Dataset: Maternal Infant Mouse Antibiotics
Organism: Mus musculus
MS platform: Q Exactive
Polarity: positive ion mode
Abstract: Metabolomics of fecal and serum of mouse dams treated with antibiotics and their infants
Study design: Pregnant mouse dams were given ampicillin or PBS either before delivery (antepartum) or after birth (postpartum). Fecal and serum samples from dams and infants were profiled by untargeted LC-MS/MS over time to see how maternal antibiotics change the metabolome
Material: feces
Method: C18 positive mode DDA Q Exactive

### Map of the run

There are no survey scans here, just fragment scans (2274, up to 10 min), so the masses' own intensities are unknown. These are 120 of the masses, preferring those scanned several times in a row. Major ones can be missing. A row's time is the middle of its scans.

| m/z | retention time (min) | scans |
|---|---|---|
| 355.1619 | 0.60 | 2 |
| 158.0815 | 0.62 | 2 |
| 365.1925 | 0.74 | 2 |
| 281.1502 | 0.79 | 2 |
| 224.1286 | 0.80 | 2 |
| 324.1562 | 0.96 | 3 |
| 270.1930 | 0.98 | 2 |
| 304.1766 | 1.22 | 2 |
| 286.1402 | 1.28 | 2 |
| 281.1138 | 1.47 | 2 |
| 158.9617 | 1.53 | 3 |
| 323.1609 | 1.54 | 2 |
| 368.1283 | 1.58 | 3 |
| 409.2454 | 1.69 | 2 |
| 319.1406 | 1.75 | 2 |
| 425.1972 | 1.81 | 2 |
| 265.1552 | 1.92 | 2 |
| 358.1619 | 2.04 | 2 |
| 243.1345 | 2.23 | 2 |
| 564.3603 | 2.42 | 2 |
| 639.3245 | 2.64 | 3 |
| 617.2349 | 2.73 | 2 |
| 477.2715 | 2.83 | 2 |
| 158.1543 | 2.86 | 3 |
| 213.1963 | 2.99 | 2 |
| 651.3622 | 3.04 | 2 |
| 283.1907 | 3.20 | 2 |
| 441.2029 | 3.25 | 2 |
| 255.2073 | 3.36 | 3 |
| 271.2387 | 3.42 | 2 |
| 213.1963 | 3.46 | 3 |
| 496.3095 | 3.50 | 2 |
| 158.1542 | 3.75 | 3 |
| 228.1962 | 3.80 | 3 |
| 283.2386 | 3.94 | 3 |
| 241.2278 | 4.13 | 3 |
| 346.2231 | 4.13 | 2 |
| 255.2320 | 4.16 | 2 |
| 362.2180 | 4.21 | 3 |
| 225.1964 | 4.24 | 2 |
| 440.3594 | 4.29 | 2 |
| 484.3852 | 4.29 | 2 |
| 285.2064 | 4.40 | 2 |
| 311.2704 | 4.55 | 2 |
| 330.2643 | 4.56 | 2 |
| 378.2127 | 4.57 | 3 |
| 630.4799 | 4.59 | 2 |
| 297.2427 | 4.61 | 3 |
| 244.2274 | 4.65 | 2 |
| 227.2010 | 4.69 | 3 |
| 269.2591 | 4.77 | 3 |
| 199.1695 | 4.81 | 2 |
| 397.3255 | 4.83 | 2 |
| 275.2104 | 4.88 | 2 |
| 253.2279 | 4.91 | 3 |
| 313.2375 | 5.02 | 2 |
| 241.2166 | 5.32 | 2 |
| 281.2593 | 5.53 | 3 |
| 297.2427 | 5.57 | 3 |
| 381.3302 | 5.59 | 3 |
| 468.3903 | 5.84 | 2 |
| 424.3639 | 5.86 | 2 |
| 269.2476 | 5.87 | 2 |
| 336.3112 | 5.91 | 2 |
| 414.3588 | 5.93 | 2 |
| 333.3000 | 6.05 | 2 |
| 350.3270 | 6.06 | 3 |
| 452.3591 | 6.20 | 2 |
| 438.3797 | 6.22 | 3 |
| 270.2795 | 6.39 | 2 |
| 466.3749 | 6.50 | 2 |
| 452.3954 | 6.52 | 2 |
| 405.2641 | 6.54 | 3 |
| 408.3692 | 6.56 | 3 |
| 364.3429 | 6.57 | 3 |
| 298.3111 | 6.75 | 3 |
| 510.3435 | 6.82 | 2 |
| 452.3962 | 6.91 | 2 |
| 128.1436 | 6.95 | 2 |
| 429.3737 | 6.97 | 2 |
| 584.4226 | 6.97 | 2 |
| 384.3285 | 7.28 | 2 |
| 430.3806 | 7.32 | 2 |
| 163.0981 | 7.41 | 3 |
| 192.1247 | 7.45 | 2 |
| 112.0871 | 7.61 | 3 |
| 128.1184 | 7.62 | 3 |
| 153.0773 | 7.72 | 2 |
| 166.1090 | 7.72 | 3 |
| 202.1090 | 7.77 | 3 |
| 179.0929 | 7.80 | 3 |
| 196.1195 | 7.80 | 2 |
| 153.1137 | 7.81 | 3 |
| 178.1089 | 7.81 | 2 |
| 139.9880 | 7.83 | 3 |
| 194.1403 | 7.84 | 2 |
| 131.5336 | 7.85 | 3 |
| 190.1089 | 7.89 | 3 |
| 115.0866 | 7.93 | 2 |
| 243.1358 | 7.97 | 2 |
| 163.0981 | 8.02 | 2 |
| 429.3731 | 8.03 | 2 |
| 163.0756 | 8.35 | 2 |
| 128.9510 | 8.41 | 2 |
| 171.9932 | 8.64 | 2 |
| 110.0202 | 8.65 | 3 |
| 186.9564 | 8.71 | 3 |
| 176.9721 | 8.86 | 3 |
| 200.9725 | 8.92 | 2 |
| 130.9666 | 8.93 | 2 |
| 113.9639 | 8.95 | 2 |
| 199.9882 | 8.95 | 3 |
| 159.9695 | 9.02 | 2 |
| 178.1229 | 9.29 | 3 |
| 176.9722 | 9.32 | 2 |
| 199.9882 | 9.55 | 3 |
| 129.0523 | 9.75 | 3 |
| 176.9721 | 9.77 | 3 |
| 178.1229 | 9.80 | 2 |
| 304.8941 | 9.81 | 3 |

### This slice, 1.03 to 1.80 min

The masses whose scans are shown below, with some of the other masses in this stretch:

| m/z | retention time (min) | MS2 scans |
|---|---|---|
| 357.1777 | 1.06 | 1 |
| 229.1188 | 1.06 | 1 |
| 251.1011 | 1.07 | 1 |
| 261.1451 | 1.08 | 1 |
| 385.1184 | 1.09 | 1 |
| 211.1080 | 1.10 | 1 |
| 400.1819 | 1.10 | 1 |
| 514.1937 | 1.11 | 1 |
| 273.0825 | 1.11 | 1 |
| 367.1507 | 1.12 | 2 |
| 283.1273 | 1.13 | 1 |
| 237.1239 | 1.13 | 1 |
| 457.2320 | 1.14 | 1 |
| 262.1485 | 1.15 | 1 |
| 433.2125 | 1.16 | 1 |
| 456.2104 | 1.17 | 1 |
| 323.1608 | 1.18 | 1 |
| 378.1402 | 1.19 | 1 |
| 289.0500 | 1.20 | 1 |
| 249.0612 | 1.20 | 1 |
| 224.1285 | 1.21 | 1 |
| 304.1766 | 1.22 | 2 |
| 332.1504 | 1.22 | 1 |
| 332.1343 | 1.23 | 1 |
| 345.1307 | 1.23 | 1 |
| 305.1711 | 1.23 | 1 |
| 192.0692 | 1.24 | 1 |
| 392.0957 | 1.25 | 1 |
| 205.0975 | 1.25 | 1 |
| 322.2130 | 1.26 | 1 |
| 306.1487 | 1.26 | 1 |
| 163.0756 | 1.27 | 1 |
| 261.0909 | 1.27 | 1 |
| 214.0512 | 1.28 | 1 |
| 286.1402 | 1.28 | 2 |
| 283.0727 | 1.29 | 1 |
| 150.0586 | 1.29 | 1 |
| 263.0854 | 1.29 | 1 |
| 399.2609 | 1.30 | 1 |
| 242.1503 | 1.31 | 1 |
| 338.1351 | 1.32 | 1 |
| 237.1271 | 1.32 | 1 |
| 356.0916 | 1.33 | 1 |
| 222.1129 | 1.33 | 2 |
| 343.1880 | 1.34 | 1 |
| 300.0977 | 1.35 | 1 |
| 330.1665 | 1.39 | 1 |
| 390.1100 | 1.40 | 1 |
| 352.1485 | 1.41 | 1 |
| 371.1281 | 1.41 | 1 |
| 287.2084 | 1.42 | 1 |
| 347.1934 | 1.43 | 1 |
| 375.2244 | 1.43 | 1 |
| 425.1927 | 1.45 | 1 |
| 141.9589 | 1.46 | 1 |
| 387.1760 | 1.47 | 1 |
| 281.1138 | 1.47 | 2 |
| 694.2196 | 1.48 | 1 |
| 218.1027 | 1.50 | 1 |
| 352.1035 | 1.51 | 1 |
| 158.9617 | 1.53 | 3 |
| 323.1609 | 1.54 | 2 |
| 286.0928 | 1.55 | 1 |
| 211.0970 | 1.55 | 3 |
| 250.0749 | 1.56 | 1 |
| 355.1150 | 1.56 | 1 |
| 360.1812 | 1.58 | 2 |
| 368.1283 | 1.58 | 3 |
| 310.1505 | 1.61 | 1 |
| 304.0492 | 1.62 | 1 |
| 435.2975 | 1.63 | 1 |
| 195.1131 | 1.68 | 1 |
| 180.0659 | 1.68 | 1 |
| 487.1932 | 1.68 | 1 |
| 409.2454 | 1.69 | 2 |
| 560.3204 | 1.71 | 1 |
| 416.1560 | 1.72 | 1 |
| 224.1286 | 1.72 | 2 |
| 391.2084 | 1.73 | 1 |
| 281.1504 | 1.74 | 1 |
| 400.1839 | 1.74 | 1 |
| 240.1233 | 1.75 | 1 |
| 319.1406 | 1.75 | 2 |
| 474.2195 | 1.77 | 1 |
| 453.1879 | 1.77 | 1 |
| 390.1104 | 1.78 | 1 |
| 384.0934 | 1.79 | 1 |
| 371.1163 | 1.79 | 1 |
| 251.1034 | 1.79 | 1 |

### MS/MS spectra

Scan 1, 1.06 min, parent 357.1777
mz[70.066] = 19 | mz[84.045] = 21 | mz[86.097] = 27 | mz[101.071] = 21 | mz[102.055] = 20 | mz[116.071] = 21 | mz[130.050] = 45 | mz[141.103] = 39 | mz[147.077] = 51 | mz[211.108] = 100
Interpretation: Tentative composition C15H25N4O6+. This spectrum alone may not be enough to confirm it.
Assigned peaks: m/z 70.066 C4H8N+; m/z 84.045 C4H6NO+; m/z 86.097 C5H12N+; m/z 101.071 C4H9N2O+; m/z 102.055 C4H8NO2+; m/z 116.071 C5H10NO2+; m/z 130.050 C5H8NO3+; m/z 141.103 C7H13N2O+; m/z 147.077 C5H11N2O3+; m/z 211.108 C10H15N2O3+

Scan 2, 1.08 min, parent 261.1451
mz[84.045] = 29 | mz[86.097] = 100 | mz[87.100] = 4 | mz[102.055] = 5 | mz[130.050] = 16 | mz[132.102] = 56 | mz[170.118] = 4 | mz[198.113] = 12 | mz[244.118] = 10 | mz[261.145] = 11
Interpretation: Level 2: gamma-Glutamylleucine | C11H20N2O5 | [M+H]+ | CC(C)CC(NC(=O)CCC(N)C(=O)O)C(=O)O Regioisomers cannot be ruled out by MS2. Compound class: Carboxylic acids and derivatives.
Assigned peaks: m/z 84.045 C4H6NO+; m/z 86.097 C5H12N+; m/z 102.055 C4H8NO2+; m/z 130.050 C5H8NO3+; m/z 132.102 C6H14NO2+; m/z 170.118 C9H16NO2+ (C2H5NO3 lost); m/z 198.113 C10H16NO3+ (CH5NO2 lost); m/z 244.118 C11H18NO5+ (NH3 lost); m/z 261.145 precursor

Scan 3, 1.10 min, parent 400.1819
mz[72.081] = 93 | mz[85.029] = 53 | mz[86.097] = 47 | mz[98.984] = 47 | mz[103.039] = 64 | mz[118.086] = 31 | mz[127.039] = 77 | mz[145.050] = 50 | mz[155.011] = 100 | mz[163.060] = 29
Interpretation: Tentative composition C15H30NO11+.
Assigned peaks: m/z 85.029 C4H5O2+; m/z 103.039 C4H7O3+; m/z 127.039 C6H7O3+; m/z 145.050 C6H9O4+; m/z 163.060 C6H11O5+

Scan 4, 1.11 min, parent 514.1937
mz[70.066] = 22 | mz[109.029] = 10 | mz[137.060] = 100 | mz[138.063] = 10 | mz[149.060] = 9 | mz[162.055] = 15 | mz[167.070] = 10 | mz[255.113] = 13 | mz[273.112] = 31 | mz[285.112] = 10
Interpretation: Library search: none. No formula scored well. Fragments with one fitting formula: 137.060 C8H9O2+, 109.029 C6H5O2+, 70.066 C4H8N+. Often a marker: 70.066 (proline immonium); isomers are possible.

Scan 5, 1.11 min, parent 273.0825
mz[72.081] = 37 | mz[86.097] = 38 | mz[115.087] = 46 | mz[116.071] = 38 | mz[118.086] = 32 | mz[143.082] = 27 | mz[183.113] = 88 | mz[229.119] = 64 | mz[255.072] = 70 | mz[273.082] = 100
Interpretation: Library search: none. No formula scored well. Precursor loses H2O to 255.072. Fragments with one fitting formula: 143.082 C6H11N2O2+, 118.086 C5H12NO2+, 116.071 C5H10NO2+, 115.087 C5H11N2O+, 72.081 C4H10N+.

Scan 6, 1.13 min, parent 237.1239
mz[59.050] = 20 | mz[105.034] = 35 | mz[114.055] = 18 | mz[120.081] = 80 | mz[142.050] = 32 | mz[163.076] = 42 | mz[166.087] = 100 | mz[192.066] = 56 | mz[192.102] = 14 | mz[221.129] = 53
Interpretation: Tentatively Ala-phe, CC(N)C(=O)NC(Cc1ccccc1)C(=O)O or a related isomer (C12H16N2O3, [M+H]+). Class: Carboxylic acids and derivatives.
Assigned peaks: m/z 59.050 C3H7O+; m/z 105.034 C7H5O+; m/z 114.055 C5H8NO2+; m/z 120.081 C8H10N+; m/z 142.050 C6H8NO3+ (C6H9N lost); m/z 163.076 C10H11O2+ (C2H6N2O lost); m/z 166.087 C9H12NO2+ (C3H5NO lost); m/z 192.066 C10H10NO3+ (C2H7N lost); m/z 192.102 C11H14NO2+ (CH3NO lost)
Candidates for C12H16N2O3 [M+H]+, with the chance of each: Ala-phe, CC(N)C(=O)NC(Cc1ccccc1)C(=O)O, p=0.10; none of these, p=0.90

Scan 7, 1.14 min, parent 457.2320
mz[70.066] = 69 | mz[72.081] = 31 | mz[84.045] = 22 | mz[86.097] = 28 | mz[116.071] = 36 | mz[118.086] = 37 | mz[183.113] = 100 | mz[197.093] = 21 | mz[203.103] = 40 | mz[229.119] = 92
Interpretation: Tentative composition C20H33N4O8+.
Assigned peaks: m/z 70.066 C4H8N+; m/z 72.081 C4H10N+; m/z 84.045 C4H6NO+; m/z 86.097 C5H12N+; m/z 116.071 C5H10NO2+; m/z 118.086 C5H12NO2+; m/z 183.113 C9H15N2O2+; m/z 197.093 C9H13N2O3+; m/z 203.103 C8H15N2O4+; m/z 229.119 C10H17N2O4+

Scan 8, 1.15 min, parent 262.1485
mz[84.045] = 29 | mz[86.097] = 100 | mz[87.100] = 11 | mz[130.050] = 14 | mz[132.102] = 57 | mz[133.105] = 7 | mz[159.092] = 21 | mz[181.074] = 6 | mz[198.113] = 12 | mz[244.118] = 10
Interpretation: Tentatively gamma-Glutamylleucine, CC(C)CC(NC(=O)CCC(N)C(=O)O)C(=O)O or a related isomer (C11H20N2O5, [M+H]+). Class: Carboxylic acids and derivatives. What was isolated is the M+1 isotope of that ion.

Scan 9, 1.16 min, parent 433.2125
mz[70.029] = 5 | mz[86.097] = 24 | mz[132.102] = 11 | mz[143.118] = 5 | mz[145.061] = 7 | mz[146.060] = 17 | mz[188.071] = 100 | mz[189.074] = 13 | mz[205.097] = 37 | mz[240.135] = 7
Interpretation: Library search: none. Formula candidates: C18H33N4O6S+, score 0.32. Fragments with one fitting formula: 145.061 C5H9N2O3+, 132.102 C6H14NO2+, 86.097 C5H12N+, 70.029 C3H4NO+. Often a marker: 86.097 (leucine or isoleucine immonium); isomers are possible.

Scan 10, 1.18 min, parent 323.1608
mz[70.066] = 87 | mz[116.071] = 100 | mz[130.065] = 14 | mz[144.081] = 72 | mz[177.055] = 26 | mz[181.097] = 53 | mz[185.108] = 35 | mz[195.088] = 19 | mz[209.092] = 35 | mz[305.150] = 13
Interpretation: Tentative composition C16H23N2O5+.
Assigned peaks: m/z 70.066 C4H8N+; m/z 116.071 C5H10NO2+; m/z 130.065 C9H8N+; m/z 144.081 C10H10N+; m/z 177.055 C10H9O3+; m/z 181.097 C9H13N2O2+; m/z 185.108 C12H13N2+; m/z 209.092 C10H13N2O3+; m/z 305.150 C16H21N2O4+ (H2O lost)

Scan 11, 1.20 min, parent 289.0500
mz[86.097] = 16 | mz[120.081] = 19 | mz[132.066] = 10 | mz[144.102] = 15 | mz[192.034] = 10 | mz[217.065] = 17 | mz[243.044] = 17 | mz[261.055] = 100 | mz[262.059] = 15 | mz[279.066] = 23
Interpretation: Tentative composition C10H13N2O6S+. A better scan would help confirm this.
Assigned peaks: m/z 120.081 C8H10N+; m/z 132.066 C5H10NO3+; m/z 192.034 C6H10NO4S+ (C4H3NO2 lost); m/z 217.065 C8H13N2O3S+ (C2O3 lost); m/z 243.044 C9H11N2O4S+ (CH2O2 lost); m/z 261.055 C9H13N2O5S+ (CO lost)

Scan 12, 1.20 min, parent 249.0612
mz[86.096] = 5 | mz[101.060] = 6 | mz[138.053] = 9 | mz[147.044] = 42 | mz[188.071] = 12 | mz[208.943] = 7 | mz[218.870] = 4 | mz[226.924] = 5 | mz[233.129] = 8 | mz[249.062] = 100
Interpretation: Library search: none. No formula scored well. Fragments with one fitting formula: 101.060 C5H9O2+.

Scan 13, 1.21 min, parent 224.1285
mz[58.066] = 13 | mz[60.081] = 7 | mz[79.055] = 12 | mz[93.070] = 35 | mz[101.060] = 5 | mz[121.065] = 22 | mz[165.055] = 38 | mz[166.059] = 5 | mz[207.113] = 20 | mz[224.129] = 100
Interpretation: Ion formula C12H18NO3+; adduct and structure open.
Assigned peaks: m/z 58.066 C3H8N+; m/z 60.081 C3H10N+; m/z 79.055 C6H7+; m/z 93.070 C7H9+; m/z 101.060 C5H9O2+; m/z 121.065 C8H9O+; m/z 165.055 C9H9O3+ (C3H9N lost); m/z 224.129 precursor

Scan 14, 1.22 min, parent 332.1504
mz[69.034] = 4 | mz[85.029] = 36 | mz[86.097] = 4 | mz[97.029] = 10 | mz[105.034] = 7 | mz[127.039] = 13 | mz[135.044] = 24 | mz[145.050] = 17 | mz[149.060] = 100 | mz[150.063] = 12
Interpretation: Tentative composition C18H22NO5+. This spectrum alone may not be enough to confirm it.
Assigned peaks: m/z 69.034 C4H5O+; m/z 85.029 C4H5O2+; m/z 97.029 C5H5O2+; m/z 105.034 C7H5O+; m/z 127.039 C6H7O3+; m/z 135.044 C8H7O2+; m/z 145.050 C6H9O4+; m/z 149.060 C9H9O2+
Candidates for C18H18O5 [M+NH4]+, with the chance of each: Diethylene glycol dibenzoate, O=C(OCCOCCOC(=O)c1ccccc1)c1ccccc1, p=0.44; none of these, p=0.56

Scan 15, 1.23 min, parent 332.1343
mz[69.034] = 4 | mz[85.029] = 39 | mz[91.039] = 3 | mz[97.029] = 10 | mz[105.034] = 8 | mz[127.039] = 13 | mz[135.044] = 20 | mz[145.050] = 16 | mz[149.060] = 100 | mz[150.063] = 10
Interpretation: Ion C14H22NO8+; neutral C14H18O8, RDBE 6; structure open.
Assigned peaks: m/z 85.029 C4H5O2+; m/z 97.029 C5H5O2+; m/z 105.034 C7H5O+; m/z 127.039 C6H7O3+; m/z 135.044 C8H7O2+; m/z 145.050 C6H9O4+; m/z 149.060 C9H9O2+

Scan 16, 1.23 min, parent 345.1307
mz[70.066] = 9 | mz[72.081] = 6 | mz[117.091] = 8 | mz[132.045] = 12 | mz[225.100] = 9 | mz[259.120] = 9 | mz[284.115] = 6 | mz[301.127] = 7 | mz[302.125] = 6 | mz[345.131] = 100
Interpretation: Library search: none. Formula candidates: C15H25N2O3S2+, score 0.15. Precursor loses HNCO to 302.125. Fragments with one fitting formula: 117.091 C6H13O2+, 72.081 C4H10N+, 70.066 C4H8N+. Often a marker: 70.066 (proline immonium); isomers are possible.

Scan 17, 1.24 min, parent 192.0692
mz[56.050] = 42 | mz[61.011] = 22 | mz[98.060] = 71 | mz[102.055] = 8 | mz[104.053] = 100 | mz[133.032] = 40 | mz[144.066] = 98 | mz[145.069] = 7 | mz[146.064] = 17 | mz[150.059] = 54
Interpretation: [M+H]+, C7H13NO3S, CSCCC(NC(C)=O)C(=O)O, N-acetyl-dl-methionine [level 2] Alternative with the same formula: CCCC(=O)NC(CS)C(=O)O. (Organic acids and derivatives / Carboxylic acids and derivatives).
Assigned peaks: m/z 56.050 C3H6N+; m/z 61.011 C2H5S+; m/z 98.060 C5H8NO+ (C2H6O2S lost); m/z 102.055 C4H8NO2+ (C3H6OS lost); m/z 104.053 C4H10NS+ (C3H4O3 lost); m/z 133.032 C5H9O2S+ (C2H5NO lost); m/z 144.066 C6H10NO3+ (CH4S lost); m/z 146.064 C6H12NOS+ (CH2O2 lost); m/z 150.059 C5H12NO2S+ (C2H2O lost)

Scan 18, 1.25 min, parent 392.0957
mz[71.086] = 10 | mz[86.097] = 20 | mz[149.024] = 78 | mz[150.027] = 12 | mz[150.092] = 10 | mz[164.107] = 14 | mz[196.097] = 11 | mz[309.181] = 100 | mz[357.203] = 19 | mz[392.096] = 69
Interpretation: Ion formula C16H19NNaO9+; adduct and structure open. Another ion of the same compound would help confirm this.

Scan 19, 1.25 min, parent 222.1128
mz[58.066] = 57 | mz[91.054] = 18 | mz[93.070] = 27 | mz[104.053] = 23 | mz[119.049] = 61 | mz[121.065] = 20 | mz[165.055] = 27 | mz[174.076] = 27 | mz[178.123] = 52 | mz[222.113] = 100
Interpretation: Ion formula C12H16NO3+; adduct and structure open.
Assigned peaks: m/z 58.066 C3H8N+; m/z 91.054 C7H7+; m/z 93.070 C7H9+; m/z 119.049 C8H7O+; m/z 121.065 C8H9O+; m/z 165.055 C9H9O3+ (C3H7N lost); m/z 178.123 C11H16NO+ (CO2 lost); m/z 222.113 precursor
Candidates for C12H16NO3 [M]+, with the chance of each: C[N+](C)(C)CC(=O)c1ccc(C(=O)O)cc1 (in silico), p=0.13; none of these, p=0.87

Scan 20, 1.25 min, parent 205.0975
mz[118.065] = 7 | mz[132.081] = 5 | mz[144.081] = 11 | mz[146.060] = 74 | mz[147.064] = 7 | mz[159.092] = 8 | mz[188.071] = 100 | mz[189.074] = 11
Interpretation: [M+H]+, C11H12N2O2, NC(Cc1c[nH]c2ccccc12)C(=O)O, Tryptophan [level 2] Alternative with the same formula: O=C(O)CNCc1c[nH]c2ccccc12. (Organoheterocyclic compounds / Indoles and derivatives).
Assigned peaks: m/z 118.065 C8H8N+ (C3H5NO2 lost); m/z 132.081 C9H10N+ (C2H3NO2 lost); m/z 144.081 C10H10N+ (CH3NO2 lost); m/z 146.060 C9H8NO+ (C2H5NO lost); m/z 159.092 C10H11N2+ (CH2O2 lost); m/z 188.071 C11H10NO2+ (NH3 lost)

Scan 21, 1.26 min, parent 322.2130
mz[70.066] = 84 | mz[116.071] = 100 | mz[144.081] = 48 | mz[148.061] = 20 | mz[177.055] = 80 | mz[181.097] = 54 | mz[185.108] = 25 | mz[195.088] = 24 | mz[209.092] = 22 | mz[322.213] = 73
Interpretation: Tentatively COc1cc(C=CC(=O)NCCCCNCCCN)ccc1O or a related isomer (C17H27N3O3, [M+H]+).
Assigned peaks: m/z 70.066 C4H8N+; m/z 116.071 C5H10NO2+; m/z 144.081 C10H10N+; m/z 177.055 C10H9O3+; m/z 181.097 C9H13N2O2+; m/z 209.092 C10H13N2O3+; m/z 322.213 precursor
Candidates for C17H27N3O3 [M+H]+, with the chance of each: COc1cc(C=CC(=O)NCCCCNCCCN)ccc1O, p=0.36; COc1cc(C=CC(=O)NCCCNCCCCN)ccc1O (in silico), p=0.05; none of these, p=0.59

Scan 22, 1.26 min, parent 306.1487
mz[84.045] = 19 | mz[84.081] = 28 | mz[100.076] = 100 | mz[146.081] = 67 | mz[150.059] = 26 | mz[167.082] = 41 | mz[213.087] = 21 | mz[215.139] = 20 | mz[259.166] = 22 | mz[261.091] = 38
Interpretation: Tentative composition C12H24N3O4S+.
Assigned peaks: m/z 84.045 C4H6NO+; m/z 84.081 C5H10N+; m/z 100.076 C5H10NO+; m/z 146.081 C6H12NO3+; m/z 150.059 C5H12NO2S+; m/z 167.082 C8H11N2O2+; m/z 213.087 C9H13N2O4+; m/z 215.139 C10H19N2O3+ (C2H5NOS lost); m/z 259.166 C12H23N2O4+ (HNS lost); m/z 261.091 C10H17N2O4S+ (C2H7N lost)

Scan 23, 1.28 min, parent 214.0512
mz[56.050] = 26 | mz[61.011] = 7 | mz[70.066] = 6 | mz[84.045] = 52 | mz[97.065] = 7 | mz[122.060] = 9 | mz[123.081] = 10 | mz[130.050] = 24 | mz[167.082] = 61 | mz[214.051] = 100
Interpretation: Elutes with scan 17, and the two masses fit one molecule, C7H13NO3S, as [M+H]+ there and [M+Na]+ here. So this ion is probably C7H13NNaO3S+.
Assigned peaks: m/z 56.050 C3H6N+; m/z 61.011 C2H5S+; m/z 70.066 C4H8N+; m/z 84.045 C4H6NO+; m/z 97.065 C6H9O+; m/z 122.060 C7H8NO+; m/z 130.050 C5H8NO3+ (C2H5NaS lost); m/z 214.051 precursor

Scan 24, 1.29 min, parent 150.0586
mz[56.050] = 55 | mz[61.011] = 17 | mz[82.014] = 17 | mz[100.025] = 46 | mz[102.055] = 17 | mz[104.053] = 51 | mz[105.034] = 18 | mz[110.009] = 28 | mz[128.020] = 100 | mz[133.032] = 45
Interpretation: Ion formula C5H12NO2S+; adduct and structure open. May be an in-source fragment. Some main peaks are unassigned, so the spectrum may be mixed.

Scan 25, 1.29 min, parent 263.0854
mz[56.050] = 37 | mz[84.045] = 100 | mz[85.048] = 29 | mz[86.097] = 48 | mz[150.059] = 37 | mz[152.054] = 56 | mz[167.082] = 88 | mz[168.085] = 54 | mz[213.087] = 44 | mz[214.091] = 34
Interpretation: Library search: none. No formula scored well. Fragments with one fitting formula: 84.045 C4H6NO+, 56.050 C3H6N+. Often a marker: 84.045 (glutamate or glutamine fragment); isomers are possible.

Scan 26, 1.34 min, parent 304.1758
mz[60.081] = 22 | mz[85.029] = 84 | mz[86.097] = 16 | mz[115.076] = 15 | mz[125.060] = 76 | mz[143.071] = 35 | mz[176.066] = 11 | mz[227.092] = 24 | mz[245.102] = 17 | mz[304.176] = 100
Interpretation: Level 3: CAR 7:1;O2 | C14H25NO6 | [M+H]+.
Assigned peaks: m/z 60.081 C3H10N+; m/z 85.029 C4H5O2+; m/z 86.097 C5H12N+; m/z 115.076 C6H11O2+; m/z 125.060 C7H9O2+; m/z 143.071 C7H11O3+; m/z 227.092 C11H15O5+; m/z 245.102 C11H17O6+ (C3H9N lost); m/z 304.176 precursor

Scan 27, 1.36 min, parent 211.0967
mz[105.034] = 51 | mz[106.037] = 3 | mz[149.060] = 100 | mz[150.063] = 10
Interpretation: Ion C11H15O4+, likely [M+H]+ of C11H14O4; structure open. Class: Benzene and substituted derivatives.
Assigned peaks: m/z 105.034 C7H5O+; m/z 149.060 C9H9O2+ (C2H6O2 lost)
Candidates for C11H14O4 [M+H]+, with the chance of each: 2-(2-Hydroxyethoxy)ethyl benzoate, O=C(OCCOCCO)c1ccccc1, p=0.57; none of these, p=0.43

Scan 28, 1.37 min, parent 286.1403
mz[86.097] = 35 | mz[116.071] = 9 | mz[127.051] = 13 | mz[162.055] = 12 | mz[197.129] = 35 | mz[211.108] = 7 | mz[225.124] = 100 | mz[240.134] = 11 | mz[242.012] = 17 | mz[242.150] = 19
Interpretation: Ion C12H20N3O5+, likely [M+H]+ of C12H19N3O5; structure open. Class: Carboxylic acids and derivatives.
Assigned peaks: m/z 86.097 C5H12N+; m/z 116.071 C5H10NO2+; m/z 127.051 C5H7N2O2+; m/z 162.055 C9H8NO2+; m/z 197.129 C10H17N2O2+ (C2H3NO3 lost); m/z 211.108 C10H15N2O3+ (C2H5NO2 lost); m/z 225.124 C11H17N2O3+ (CH3NO2 lost); m/z 240.134 C11H18N3O3+ (CH2O2 lost); m/z 242.150 C11H20N3O3+ (CO2 lost)

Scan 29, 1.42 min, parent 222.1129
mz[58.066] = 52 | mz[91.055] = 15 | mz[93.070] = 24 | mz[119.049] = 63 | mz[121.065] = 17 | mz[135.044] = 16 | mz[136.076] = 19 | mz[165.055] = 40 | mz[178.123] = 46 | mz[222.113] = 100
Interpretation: Ion formula C12H16NO3+; adduct and structure open.
Assigned peaks: m/z 58.066 C3H8N+; m/z 91.055 C7H7+; m/z 93.070 C7H9+; m/z 119.049 C8H7O+; m/z 121.065 C8H9O+; m/z 135.044 C8H7O2+ (C4H9NO lost); m/z 136.076 C8H10NO+ (C4H6O2 lost); m/z 165.055 C9H9O3+ (C3H7N lost); m/z 178.123 C11H16NO+ (CO2 lost); m/z 222.113 precursor

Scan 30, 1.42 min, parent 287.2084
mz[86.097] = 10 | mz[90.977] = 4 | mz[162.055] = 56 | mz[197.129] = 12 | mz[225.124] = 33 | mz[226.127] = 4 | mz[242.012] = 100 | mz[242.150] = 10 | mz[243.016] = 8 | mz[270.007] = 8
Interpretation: Tentative composition C13H27N4O3+. A better scan would help confirm this. Some main peaks are unassigned, so the spectrum may be mixed.

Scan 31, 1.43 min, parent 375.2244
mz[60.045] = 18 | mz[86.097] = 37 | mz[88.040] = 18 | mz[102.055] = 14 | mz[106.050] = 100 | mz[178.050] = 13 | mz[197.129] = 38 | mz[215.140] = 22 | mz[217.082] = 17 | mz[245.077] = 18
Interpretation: Tentative composition C16H31N4O6+. This spectrum alone may not be enough to confirm it.
Assigned peaks: m/z 60.045 C2H6NO+; m/z 86.097 C5H12N+; m/z 88.040 C3H6NO2+; m/z 102.055 C4H8NO2+; m/z 106.050 C3H8NO3+; m/z 178.050 C9H8NO3+; m/z 197.129 C10H17N2O2+; m/z 215.140 C10H19N2O3+; m/z 217.082 C8H13N2O5+; m/z 245.077 C9H13N2O6+

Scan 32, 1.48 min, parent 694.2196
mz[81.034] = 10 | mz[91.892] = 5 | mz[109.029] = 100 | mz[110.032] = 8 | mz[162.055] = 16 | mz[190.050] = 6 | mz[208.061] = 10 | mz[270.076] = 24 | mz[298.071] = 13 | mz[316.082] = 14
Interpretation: Tentative composition C28H40NO19+. Another ion of the same compound would help confirm this.
Assigned peaks: m/z 81.034 C5H5O+; m/z 109.029 C6H5O2+; m/z 162.055 C9H8NO2+; m/z 190.050 C10H8NO3+; m/z 208.061 C10H10NO4+; m/z 270.076 C15H12NO4+; m/z 298.071 C16H12NO5+; m/z 316.082 C16H14NO6+

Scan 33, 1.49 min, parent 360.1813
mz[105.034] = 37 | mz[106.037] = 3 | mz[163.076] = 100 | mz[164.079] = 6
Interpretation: Ion formula C20H26NO5+; adduct and structure open. Class: Benzene and substituted derivatives.
Assigned peaks: m/z 105.034 C7H5O+; m/z 163.076 C10H11O2+

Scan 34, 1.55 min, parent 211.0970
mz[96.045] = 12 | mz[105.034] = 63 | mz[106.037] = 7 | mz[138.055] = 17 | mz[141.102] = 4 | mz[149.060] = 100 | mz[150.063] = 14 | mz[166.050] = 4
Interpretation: Ion C11H15O4+, likely [M+H]+ of C11H14O4; structure open. Class: Benzene and substituted derivatives.
Assigned peaks: m/z 105.034 C7H5O+; m/z 149.060 C9H9O2+ (C2H6O2 lost)
Candidates for C11H14O4 [M+H]+, with the chance of each: 2-(2-Hydroxyethoxy)ethyl benzoate, O=C(OCCOCCO)c1ccccc1, p=0.55; none of these, p=0.45

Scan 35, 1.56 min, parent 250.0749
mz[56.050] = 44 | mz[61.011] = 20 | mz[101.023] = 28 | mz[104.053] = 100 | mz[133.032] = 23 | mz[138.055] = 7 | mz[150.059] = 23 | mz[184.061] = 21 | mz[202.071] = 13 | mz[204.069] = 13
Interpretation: Likely N-succinyl methionine, CSCCC(NC(=O)CCC(=O)O)C(=O)O (C9H15NO5S, [M+H]+). Class: Carboxylic acids and derivatives.
Assigned peaks: m/z 56.050 C3H6N+; m/z 61.011 C2H5S+; m/z 101.023 C4H5O3+ from *C(=O)CCC(=O)O; m/z 104.053 C4H10NS+; m/z 133.032 C5H9O2S+ from *C(CCSC)C(=O)O; m/z 138.055 C7H8NO2+; m/z 150.059 C5H12NO2S+ from *NC(CCSC)C(=O)O; m/z 184.061 C8H10NO4+; m/z 202.071 C8H12NO5+ (CH4S lost); m/z 204.069 C8H14NO3S+ (CH2O2 lost)
Candidates for C9H15NO5S [M+H]+, with the chance of each: N-succinyl methionine, CSCCC(NC(=O)CCC(=O)O)C(=O)O, p=0.76; none of these, p=0.24

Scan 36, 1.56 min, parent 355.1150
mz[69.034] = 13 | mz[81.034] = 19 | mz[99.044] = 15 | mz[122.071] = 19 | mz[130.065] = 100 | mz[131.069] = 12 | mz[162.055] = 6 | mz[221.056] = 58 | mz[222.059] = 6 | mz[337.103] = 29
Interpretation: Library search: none. Formula candidates: C15H19N2O8+, score 0.22. Fragments with one fitting formula: 130.065 C9H8N+, 122.071 C6H8N3+, 99.044 C5H7O2+, 81.034 C5H5O+, 69.034 C4H5O+. Often a marker: 130.065 (indole methylene); isomers are possible.

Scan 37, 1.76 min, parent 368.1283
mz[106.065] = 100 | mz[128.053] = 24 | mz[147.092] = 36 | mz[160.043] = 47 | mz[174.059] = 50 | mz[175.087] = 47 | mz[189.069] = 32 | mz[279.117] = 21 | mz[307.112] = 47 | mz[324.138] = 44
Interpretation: Tentatively CC1(C)SC(C(NC(=O)C(N)c2ccccc2)C(=O)O)NC1C(=O)O or a related isomer (C16H21N3O5S, [M+H]+). Class: Carboxylic acids and derivatives.
Assigned peaks: m/z 106.065 C7H8N+; m/z 128.053 C6H10NS+; m/z 147.092 C9H11N2+; m/z 160.043 C6H10NO2S+; m/z 174.059 C7H12NO2S+; m/z 175.087 C10H11N2O+; m/z 279.117 C14H19N2O2S+ (C2H3NO3 lost); m/z 307.112 C15H19N2O3S+ (CH3NO2 lost); m/z 324.138 C15H22N3O3S+ (CO2 lost)

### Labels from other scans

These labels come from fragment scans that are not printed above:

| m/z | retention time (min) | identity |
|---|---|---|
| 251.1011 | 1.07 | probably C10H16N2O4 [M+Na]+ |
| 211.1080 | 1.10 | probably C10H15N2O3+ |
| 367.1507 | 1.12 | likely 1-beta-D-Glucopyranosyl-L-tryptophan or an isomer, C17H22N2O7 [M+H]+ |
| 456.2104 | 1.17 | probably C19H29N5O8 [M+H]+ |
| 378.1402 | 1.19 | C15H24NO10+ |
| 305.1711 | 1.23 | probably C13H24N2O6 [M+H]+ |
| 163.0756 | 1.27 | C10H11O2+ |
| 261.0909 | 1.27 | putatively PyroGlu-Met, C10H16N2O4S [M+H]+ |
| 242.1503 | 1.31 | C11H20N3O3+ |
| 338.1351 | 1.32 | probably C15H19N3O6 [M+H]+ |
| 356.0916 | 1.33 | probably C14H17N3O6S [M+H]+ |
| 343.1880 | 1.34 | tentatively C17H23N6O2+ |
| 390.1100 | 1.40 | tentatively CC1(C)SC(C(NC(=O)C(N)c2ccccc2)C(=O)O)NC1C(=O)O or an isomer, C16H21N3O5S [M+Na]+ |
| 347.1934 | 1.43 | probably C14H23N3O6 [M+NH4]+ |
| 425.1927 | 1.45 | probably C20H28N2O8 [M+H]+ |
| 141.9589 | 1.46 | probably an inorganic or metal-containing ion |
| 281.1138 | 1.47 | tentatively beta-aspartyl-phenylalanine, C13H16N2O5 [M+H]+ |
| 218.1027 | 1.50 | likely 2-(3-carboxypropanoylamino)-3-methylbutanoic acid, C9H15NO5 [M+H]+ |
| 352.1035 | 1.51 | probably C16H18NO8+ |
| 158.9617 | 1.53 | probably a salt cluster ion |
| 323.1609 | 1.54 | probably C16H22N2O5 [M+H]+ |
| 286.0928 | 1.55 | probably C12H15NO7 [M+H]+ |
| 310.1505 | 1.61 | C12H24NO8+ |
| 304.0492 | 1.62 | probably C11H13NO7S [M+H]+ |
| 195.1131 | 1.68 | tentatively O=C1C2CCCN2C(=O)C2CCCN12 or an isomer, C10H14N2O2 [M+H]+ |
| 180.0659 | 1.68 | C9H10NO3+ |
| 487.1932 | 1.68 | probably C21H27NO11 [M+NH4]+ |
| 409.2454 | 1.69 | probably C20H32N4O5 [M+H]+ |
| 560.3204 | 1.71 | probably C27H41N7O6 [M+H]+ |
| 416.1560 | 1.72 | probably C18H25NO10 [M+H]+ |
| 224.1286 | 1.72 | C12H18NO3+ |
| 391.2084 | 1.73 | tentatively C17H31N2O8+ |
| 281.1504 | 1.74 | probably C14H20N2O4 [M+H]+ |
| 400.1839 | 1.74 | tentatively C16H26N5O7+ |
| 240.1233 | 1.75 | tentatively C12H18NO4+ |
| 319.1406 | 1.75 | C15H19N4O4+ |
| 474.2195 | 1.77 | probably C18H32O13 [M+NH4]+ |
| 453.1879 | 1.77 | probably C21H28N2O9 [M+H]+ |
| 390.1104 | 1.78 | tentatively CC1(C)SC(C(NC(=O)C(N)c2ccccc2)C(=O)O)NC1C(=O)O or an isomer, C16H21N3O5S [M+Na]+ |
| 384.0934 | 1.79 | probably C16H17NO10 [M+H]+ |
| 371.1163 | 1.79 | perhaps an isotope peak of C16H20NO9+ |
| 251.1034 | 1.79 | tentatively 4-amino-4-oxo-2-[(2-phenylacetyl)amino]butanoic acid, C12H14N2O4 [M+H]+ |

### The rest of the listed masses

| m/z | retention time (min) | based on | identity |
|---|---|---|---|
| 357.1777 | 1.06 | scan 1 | tentatively C15H25N4O6+ |
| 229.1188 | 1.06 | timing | probably [M+H]+ of the molecule that gives 251.1011 (C10H16N2O4) |
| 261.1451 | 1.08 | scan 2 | putatively gamma-Glutamylleucine or an isomer, C11H20N2O5 [M+H]+ |
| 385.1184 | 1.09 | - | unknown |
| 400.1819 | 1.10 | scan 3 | tentatively C15H30NO11+ |
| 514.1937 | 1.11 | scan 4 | unknown |
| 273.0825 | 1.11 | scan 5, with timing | probably [M+2Na-H]+ of the molecule that gives 251.1011 (C10H16N2O4) |
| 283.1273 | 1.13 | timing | probably [M+Na]+ of the molecule that gives 261.1451 (putatively gamma-Glutamylleucine or an isomer) |
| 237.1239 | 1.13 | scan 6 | tentatively Ala-phe or an isomer, C12H16N2O3 [M+H]+ |
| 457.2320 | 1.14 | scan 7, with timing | probably [2M+H]+ of the molecule that gives 251.1011 (C10H16N2O4) |
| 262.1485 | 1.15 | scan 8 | perhaps an isotope peak of C11H21N2O5+ |
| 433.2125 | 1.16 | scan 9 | unknown |
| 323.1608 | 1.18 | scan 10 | tentatively C16H23N2O5+ |
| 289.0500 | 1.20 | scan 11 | tentatively C10H13N2O6S+ |
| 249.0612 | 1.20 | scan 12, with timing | probably [M+2Na-H]+ of the molecule that gives 205.0975 (putatively Tryptophan or an isomer) |
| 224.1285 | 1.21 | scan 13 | C12H18NO3+ |
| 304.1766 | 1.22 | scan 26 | CAR 7:1;O2, C14H25NO6 [M+H]+ |
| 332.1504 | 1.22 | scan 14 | tentatively C18H22NO5+ |
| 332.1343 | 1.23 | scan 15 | C14H22NO8+ |
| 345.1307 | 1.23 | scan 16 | unknown |
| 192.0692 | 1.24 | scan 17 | putatively N-acetyl-dl-methionine or an isomer, C7H13NO3S [M+H]+ |
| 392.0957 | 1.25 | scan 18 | probably C16H19NNaO9+ |
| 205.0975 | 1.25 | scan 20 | putatively Tryptophan or an isomer, C11H12N2O2 [M+H]+ |
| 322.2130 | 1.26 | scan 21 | tentatively COc1cc(C=CC(=O)NCCCCNCCCN)ccc1O or an isomer, C17H27N3O3 [M+H]+ |
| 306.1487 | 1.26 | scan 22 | tentatively C12H24N3O4S+ |
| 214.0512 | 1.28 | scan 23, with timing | probably [M+Na]+ of the molecule that gives 192.0692 (putatively N-acetyl-dl-methionine or an isomer) |
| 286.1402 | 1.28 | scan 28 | probably C12H19N3O5 [M+H]+ |
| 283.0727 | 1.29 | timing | probably [M+Na]+ of the molecule that gives 261.0909 (putatively PyroGlu-Met) |
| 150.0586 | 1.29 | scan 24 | probably C5H12NO2S+ (the spectrum may be mixed) |
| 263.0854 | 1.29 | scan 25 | unknown |
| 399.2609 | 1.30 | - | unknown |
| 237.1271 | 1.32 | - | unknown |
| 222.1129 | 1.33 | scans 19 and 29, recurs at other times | C12H16NO3+ (perhaps background, or a peak's tail) |
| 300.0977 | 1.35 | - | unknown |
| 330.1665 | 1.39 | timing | probably [M+H]+ of the molecule that gives 347.1934 (C14H23N3O6) |
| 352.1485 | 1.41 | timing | probably [M+Na]+ of the molecule that gives 347.1934 (C14H23N3O6) |
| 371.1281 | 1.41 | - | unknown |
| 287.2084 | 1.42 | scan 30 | tentatively C13H27N4O3+ (the spectrum may be mixed) |
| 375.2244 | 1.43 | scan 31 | tentatively C16H31N4O6+ |
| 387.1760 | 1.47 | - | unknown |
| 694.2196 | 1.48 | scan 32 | tentatively C28H40NO19+ |
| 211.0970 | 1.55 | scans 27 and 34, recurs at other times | probably C11H14O4 [M+H]+ (perhaps background, or a peak's tail) |
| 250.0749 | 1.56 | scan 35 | likely N-succinyl methionine, C9H15NO5S [M+H]+ |
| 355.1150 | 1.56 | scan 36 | unknown |
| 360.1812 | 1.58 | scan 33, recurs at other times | C20H26NO5+ (perhaps background, or a peak's tail) |
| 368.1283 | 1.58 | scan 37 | tentatively CC1(C)SC(C(NC(=O)C(N)c2ccccc2)C(=O)O)NC1C(=O)O or an isomer, C16H21N3O5S [M+H]+ |
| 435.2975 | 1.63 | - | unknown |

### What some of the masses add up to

- At 1.07 min, 4 masses probably come from one molecule, C10H16N2O4: 251.1011 [M+Na]+, 229.1188 [M+H]+, 273.0825 [M+2Na-H]+ and 457.2320 [2M+H]+.
- At 1.08 min, 2 masses probably come from one molecule, putatively gamma-Glutamylleucine or an isomer (C11H20N2O5): 261.1451 [M+H]+ and 283.1273 [M+Na]+.
- At 1.24 min, 2 masses probably come from one molecule, putatively N-acetyl-dl-methionine or an isomer (C7H13NO3S): 192.0692 [M+H]+ and 214.0512 [M+Na]+.
- At 1.25 min, 2 masses probably come from one molecule, putatively Tryptophan or an isomer (C11H12N2O2): 205.0975 [M+H]+ and 249.0612 [M+2Na-H]+.
- At 1.27 min, 2 masses probably come from one molecule, putatively PyroGlu-Met (C10H16N2O4S): 261.0909 [M+H]+ and 283.0727 [M+Na]+.
- At 1.43 min, 3 masses probably come from one molecule, C14H23N3O6: 347.1934 [M+NH4]+, 330.1665 [M+H]+ and 352.1485 [M+Na]+.